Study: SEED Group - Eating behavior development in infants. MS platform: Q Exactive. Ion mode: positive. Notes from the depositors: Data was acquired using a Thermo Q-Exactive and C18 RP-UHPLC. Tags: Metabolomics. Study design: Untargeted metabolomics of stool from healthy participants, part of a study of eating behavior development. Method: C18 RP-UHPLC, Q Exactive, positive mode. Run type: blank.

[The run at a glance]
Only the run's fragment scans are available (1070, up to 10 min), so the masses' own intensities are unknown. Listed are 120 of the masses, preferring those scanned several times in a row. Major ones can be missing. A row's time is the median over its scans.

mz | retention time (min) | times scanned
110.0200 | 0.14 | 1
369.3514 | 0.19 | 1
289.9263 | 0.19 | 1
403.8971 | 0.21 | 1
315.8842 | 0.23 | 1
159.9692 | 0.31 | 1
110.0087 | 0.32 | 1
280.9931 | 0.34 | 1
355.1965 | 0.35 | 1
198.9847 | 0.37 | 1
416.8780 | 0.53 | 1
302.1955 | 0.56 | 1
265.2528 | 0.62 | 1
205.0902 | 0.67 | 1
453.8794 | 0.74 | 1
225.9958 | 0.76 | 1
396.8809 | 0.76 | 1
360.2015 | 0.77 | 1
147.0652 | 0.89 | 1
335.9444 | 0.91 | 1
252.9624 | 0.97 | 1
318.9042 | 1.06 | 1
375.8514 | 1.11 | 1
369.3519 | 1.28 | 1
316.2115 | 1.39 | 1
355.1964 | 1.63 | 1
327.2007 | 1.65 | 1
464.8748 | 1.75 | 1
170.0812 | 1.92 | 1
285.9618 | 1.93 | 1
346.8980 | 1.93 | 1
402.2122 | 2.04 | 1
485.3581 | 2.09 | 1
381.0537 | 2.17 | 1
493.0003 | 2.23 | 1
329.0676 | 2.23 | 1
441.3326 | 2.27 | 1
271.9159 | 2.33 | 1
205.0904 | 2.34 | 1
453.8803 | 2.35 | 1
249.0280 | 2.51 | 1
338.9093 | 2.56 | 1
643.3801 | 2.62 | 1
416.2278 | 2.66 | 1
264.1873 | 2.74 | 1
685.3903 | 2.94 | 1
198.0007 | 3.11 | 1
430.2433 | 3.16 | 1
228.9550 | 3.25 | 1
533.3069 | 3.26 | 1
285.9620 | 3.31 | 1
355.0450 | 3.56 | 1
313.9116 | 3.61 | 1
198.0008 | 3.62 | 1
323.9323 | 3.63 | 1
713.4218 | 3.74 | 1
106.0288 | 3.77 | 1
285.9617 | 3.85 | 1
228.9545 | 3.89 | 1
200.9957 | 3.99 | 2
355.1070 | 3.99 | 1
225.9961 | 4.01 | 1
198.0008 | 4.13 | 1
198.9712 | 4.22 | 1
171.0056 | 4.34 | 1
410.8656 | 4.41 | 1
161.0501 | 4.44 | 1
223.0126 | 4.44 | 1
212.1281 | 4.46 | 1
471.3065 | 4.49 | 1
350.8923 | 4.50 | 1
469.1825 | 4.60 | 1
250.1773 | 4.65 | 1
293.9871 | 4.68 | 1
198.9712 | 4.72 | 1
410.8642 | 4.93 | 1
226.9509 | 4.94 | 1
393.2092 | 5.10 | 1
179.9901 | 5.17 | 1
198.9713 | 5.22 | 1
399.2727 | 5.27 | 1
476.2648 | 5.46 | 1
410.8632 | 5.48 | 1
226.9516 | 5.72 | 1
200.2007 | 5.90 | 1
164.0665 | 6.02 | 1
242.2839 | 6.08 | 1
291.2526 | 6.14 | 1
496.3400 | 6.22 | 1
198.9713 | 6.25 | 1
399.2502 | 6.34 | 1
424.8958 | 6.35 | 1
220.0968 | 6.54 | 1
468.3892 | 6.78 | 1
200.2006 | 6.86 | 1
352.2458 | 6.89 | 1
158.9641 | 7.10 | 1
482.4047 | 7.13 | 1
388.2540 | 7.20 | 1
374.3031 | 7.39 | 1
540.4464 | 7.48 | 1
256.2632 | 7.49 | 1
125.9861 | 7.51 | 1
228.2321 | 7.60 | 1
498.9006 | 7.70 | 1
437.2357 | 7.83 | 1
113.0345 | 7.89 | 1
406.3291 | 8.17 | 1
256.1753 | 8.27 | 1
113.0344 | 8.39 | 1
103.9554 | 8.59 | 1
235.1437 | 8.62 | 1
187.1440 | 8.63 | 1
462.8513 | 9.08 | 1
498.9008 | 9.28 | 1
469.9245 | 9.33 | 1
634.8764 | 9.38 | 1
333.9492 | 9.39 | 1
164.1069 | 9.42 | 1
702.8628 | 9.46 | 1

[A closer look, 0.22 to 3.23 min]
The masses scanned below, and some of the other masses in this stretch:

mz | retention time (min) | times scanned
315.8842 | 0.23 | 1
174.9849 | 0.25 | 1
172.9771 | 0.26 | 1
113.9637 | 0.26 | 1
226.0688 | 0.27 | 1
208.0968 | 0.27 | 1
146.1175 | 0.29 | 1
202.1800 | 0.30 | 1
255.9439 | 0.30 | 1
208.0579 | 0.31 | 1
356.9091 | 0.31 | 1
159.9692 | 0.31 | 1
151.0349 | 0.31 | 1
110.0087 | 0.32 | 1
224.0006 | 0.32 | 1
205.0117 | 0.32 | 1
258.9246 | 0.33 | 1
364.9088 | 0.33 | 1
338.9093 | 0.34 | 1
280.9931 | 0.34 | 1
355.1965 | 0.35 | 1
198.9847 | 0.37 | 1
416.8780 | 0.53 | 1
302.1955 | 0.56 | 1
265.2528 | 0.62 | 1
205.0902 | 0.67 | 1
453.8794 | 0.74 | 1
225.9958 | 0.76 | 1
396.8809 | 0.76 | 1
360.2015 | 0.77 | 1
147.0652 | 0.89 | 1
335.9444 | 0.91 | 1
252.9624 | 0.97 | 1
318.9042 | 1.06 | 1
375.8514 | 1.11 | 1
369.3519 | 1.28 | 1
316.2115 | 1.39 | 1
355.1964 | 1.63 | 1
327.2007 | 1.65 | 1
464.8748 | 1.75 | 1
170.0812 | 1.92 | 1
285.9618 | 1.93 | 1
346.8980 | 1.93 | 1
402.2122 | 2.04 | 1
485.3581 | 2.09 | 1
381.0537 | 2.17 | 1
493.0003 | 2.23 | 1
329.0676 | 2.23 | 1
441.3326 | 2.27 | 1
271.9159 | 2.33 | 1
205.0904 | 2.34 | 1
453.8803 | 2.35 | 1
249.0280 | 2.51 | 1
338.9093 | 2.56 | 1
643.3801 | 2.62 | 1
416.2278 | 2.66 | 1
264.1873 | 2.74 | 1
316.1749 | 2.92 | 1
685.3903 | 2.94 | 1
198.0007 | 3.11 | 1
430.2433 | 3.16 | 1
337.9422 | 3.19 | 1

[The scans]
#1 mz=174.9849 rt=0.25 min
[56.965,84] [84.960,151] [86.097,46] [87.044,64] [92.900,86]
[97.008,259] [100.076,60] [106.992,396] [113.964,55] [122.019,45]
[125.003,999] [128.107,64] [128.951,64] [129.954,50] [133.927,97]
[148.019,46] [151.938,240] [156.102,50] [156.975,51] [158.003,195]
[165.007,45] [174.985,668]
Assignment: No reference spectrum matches. Formula: undetermined.

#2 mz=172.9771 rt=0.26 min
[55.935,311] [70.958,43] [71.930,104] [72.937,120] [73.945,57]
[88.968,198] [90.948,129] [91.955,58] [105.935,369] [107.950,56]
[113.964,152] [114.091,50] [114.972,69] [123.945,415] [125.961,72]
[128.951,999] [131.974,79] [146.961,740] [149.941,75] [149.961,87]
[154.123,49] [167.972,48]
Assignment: Likely inorganic or metal-containing ion.

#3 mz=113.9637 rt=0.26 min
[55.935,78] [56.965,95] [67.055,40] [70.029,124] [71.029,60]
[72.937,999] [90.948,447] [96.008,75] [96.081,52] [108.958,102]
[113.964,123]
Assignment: Reads as iron adduct ion (FeC2H4NO+).

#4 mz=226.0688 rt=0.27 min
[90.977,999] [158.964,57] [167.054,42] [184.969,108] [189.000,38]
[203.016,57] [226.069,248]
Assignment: Tentative composition C8H13NNaO5+. This scan alone may not settle the call. Some main peaks are unassigned, so the spectrum may be mixed.

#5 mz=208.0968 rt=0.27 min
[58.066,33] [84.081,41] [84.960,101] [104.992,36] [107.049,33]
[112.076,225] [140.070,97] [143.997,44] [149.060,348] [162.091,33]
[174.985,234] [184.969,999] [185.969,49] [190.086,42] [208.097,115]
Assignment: The ion is C11H14NO3+. Some main peaks are unassigned, so the spectrum may be mixed.

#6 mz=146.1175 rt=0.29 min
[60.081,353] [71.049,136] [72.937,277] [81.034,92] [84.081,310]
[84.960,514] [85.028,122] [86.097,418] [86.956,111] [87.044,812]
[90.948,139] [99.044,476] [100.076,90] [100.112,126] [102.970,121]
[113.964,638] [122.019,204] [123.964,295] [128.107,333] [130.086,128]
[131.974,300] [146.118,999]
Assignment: The ion is C7H16NO2+.

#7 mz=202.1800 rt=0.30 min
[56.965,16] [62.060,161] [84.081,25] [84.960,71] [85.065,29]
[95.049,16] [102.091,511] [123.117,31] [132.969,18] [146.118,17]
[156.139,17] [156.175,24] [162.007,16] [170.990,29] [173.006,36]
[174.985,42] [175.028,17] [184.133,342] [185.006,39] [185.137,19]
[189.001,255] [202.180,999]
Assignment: Tentatively 4-Hydroxy-1-(2-hydroxyethyl)-2,2,6,6-tetramethylpiperidine, CC1(C)CC(O)CC(C)(C)N1CCO or a related isomer (C11H23NO2, [M+H]+).
Peak assignments:
  62.060 C2H8NO+ (loss of C9H16O)
  84.081 C5H10N+ (loss of C6H14O2)
  85.065 C5H9O+ (loss of C6H15NO)
  102.091 C5H12NO+ (loss of C6H12O)
  123.117 C9H15+
  156.175 C10H22N+ (loss of CH2O2)
  202.180 C11H24NO2+ precursor
Possible structures for C11H23NO2 [M+H]+ (probability):
  46% 4-Hydroxy-1-(2-hydroxyethyl)-2,2,6,6-tetramethylpiperidine, CC1(C)CC(O)CC(C)(C)N1CCO
  9% 1-hydroxy-2,2,6-trimethyl-6-propylpiperidin-4-ol, CCCC1(C)CC(O)CC(C)(C)N1O
  7% 1-(2-hydroxyethyl)-2,2,5,5-tetramethylpiperidin-4-ol, CC1(C)CN(CCO)C(C)(C)CC1O
  4% 1-(2-hydroxyethyl)-2,2,6,6-tetramethylpiperidin-3-ol, CC1(C)CCC(O)C(C)(C)N1CCO
  4% 1-(2-hydroxyethyl)-2,2,5,6-tetramethylpiperidin-4-ol, CC1C(O)CC(C)(C)N(CCO)C1C
  30% other

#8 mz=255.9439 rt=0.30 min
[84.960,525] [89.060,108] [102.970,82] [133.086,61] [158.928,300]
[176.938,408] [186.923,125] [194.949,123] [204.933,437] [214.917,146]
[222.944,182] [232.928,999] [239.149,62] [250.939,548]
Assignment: Likely inorganic or metal-containing ion.

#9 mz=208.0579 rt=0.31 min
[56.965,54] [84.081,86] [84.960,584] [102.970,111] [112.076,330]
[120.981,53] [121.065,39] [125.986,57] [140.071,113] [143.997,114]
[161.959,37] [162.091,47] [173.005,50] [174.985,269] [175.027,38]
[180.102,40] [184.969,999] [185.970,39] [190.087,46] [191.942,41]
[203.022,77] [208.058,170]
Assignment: The ion is C8H11NNaO4+. This ion alone may not settle the call. Some main peaks are unassigned, so the spectrum may be mixed.

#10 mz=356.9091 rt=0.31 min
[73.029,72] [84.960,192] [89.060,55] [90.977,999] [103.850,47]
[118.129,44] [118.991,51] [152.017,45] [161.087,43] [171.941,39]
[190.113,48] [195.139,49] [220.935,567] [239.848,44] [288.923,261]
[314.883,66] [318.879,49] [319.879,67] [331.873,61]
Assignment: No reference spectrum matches. Formula: undetermined. Small ions: 89.060 C4H9O2+, 73.029 C3H5O2+.

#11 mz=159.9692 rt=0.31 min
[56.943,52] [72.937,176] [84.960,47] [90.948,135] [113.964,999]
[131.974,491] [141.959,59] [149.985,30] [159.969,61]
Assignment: Likely inorganic or metal-containing ion.

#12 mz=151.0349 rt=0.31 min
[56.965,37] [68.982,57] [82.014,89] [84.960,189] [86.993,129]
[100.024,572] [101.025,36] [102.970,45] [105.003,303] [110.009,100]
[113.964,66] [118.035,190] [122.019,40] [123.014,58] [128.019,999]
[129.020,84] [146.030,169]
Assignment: Reads as magnesium adduct ion (MgC5H7N2O2+). This scan alone may not settle the call.

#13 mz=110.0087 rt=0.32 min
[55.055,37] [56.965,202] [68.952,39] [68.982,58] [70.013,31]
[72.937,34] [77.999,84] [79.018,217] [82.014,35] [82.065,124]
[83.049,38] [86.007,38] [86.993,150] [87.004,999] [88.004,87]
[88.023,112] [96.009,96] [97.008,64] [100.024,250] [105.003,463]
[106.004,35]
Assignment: Reads as magnesium adduct ion (MgC3H4NO2+).

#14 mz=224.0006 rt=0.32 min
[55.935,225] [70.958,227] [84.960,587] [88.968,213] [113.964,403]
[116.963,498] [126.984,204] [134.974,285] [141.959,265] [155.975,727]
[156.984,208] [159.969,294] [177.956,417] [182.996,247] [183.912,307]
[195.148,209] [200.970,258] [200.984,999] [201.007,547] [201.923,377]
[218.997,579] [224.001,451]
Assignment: Likely inorganic or metal-containing ion.

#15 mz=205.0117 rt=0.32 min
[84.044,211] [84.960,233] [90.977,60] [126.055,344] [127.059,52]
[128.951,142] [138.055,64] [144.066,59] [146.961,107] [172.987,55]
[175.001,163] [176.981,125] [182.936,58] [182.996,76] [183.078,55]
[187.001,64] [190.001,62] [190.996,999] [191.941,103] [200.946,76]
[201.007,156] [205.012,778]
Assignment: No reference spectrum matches. Formula: undetermined. Losses from the precursor: C2H4 to 176.981, CH2O to 175.001. Small ions: 126.055 C6H8NO2+.

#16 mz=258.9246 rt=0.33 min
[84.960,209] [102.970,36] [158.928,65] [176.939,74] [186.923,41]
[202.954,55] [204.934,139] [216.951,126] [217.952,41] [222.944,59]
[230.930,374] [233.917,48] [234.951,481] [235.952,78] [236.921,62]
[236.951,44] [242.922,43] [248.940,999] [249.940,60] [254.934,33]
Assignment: Likely inorganic or metal-containing ion.

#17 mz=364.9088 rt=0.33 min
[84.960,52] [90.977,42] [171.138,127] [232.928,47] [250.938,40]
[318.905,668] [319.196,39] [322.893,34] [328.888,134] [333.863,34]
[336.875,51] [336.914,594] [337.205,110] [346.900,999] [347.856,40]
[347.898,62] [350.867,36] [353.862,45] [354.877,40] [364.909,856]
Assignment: Likely inorganic or metal-containing ion.

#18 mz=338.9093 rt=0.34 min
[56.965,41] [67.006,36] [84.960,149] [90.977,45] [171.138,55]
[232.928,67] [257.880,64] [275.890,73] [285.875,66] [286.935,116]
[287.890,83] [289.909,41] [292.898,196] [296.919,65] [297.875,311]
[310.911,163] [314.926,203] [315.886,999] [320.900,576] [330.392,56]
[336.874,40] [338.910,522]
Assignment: Likely inorganic or metal-containing ion.

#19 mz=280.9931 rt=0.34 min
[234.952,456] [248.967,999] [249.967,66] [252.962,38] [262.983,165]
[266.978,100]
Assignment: Likely inorganic or metal-containing ion.

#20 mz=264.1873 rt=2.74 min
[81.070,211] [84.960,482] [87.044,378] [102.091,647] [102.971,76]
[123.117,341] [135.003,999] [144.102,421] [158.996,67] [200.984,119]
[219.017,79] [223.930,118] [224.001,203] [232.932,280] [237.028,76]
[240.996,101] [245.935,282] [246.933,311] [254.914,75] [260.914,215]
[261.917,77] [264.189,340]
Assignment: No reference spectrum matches. Formula: undetermined.

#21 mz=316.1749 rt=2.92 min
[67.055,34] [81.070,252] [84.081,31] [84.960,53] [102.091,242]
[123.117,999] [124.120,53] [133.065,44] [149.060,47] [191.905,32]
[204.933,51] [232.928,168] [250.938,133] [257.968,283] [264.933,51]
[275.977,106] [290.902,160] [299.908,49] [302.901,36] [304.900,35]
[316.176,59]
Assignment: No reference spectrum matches. Ranked ion formulas (unconfirmed): C15H26NO6+, score 0.20. Small ions: 123.117 C9H15+, 102.091 C5H12NO+, 81.070 C6H9+.

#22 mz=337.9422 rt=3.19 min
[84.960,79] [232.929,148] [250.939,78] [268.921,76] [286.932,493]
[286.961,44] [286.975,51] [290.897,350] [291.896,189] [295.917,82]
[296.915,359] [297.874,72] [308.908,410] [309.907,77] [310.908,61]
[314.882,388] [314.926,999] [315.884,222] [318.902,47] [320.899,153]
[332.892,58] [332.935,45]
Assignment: Likely inorganic or metal-containing ion.

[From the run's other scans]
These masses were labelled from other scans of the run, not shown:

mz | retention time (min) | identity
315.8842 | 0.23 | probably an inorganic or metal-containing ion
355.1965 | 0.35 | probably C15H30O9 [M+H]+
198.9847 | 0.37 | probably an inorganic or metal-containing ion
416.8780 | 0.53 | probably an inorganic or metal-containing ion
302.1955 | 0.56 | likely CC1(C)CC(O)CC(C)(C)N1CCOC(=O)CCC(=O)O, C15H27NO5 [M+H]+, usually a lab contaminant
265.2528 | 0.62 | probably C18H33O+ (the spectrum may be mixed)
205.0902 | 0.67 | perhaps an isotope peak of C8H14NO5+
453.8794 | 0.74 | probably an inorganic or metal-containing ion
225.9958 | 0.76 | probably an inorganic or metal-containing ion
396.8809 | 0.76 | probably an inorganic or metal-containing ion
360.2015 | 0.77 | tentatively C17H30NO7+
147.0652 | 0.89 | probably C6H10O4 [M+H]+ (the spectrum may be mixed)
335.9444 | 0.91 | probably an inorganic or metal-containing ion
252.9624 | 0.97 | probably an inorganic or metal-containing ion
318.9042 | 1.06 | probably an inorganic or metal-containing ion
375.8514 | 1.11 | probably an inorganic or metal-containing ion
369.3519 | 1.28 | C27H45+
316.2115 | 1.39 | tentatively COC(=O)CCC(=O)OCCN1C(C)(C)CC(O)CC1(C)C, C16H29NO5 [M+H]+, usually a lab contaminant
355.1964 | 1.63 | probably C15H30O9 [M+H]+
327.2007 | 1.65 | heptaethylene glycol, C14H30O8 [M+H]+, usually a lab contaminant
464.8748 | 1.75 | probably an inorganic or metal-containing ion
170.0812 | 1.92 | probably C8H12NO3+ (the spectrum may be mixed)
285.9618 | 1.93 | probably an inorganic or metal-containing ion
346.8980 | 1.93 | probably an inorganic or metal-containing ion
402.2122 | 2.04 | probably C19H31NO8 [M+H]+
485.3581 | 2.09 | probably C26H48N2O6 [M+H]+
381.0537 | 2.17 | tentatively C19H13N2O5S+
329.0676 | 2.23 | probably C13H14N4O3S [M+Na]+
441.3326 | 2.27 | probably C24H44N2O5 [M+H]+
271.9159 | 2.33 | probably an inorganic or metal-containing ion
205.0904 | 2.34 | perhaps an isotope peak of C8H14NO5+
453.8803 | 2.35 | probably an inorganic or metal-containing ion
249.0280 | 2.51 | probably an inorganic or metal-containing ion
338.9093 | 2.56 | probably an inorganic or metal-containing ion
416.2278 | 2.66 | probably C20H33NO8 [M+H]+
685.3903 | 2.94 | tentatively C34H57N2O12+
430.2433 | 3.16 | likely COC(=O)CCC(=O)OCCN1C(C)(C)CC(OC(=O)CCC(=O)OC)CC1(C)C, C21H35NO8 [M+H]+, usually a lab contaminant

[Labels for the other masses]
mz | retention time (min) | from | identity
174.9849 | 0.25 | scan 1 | unknown
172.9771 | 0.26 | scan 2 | probably an inorganic or metal-containing ion
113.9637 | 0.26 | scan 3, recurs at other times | probably an iron adduct ion (perhaps background, or a peak's tail)
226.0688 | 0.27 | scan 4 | tentatively C8H13NNaO5+ (the spectrum may be mixed)
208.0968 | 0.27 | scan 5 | probably C11H14NO3+ (the spectrum may be mixed)
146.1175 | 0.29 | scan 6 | probably C7H16NO2+
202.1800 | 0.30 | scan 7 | tentatively 4-Hydroxy-1-(2-hydroxyethyl)-2,2,6,6-tetramethylpiperidine or an isomer, C11H23NO2 [M+H]+, usually a lab contaminant
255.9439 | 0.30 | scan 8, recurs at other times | probably an inorganic or metal-containing ion (perhaps background, or a peak's tail)
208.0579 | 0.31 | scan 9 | probably C8H11NNaO4+ (the spectrum may be mixed)
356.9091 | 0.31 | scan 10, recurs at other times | unknown (perhaps background, or a peak's tail)
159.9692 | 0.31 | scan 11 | probably an inorganic or metal-containing ion
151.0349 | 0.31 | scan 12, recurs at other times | probably a magnesium adduct ion (perhaps background, or a peak's tail)
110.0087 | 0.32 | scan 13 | probably a magnesium adduct ion
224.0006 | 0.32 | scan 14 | probably an inorganic or metal-containing ion
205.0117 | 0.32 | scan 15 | unknown
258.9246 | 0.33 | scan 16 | probably an inorganic or metal-containing ion
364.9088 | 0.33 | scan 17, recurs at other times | probably an inorganic or metal-containing ion (perhaps background, or a peak's tail)
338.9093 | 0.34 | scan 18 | probably an inorganic or metal-containing ion
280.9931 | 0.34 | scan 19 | probably an inorganic or metal-containing ion
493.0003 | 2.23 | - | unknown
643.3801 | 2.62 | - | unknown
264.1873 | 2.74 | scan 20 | unknown
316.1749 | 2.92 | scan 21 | unknown
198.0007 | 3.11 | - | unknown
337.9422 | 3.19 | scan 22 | probably an inorganic or metal-containing ion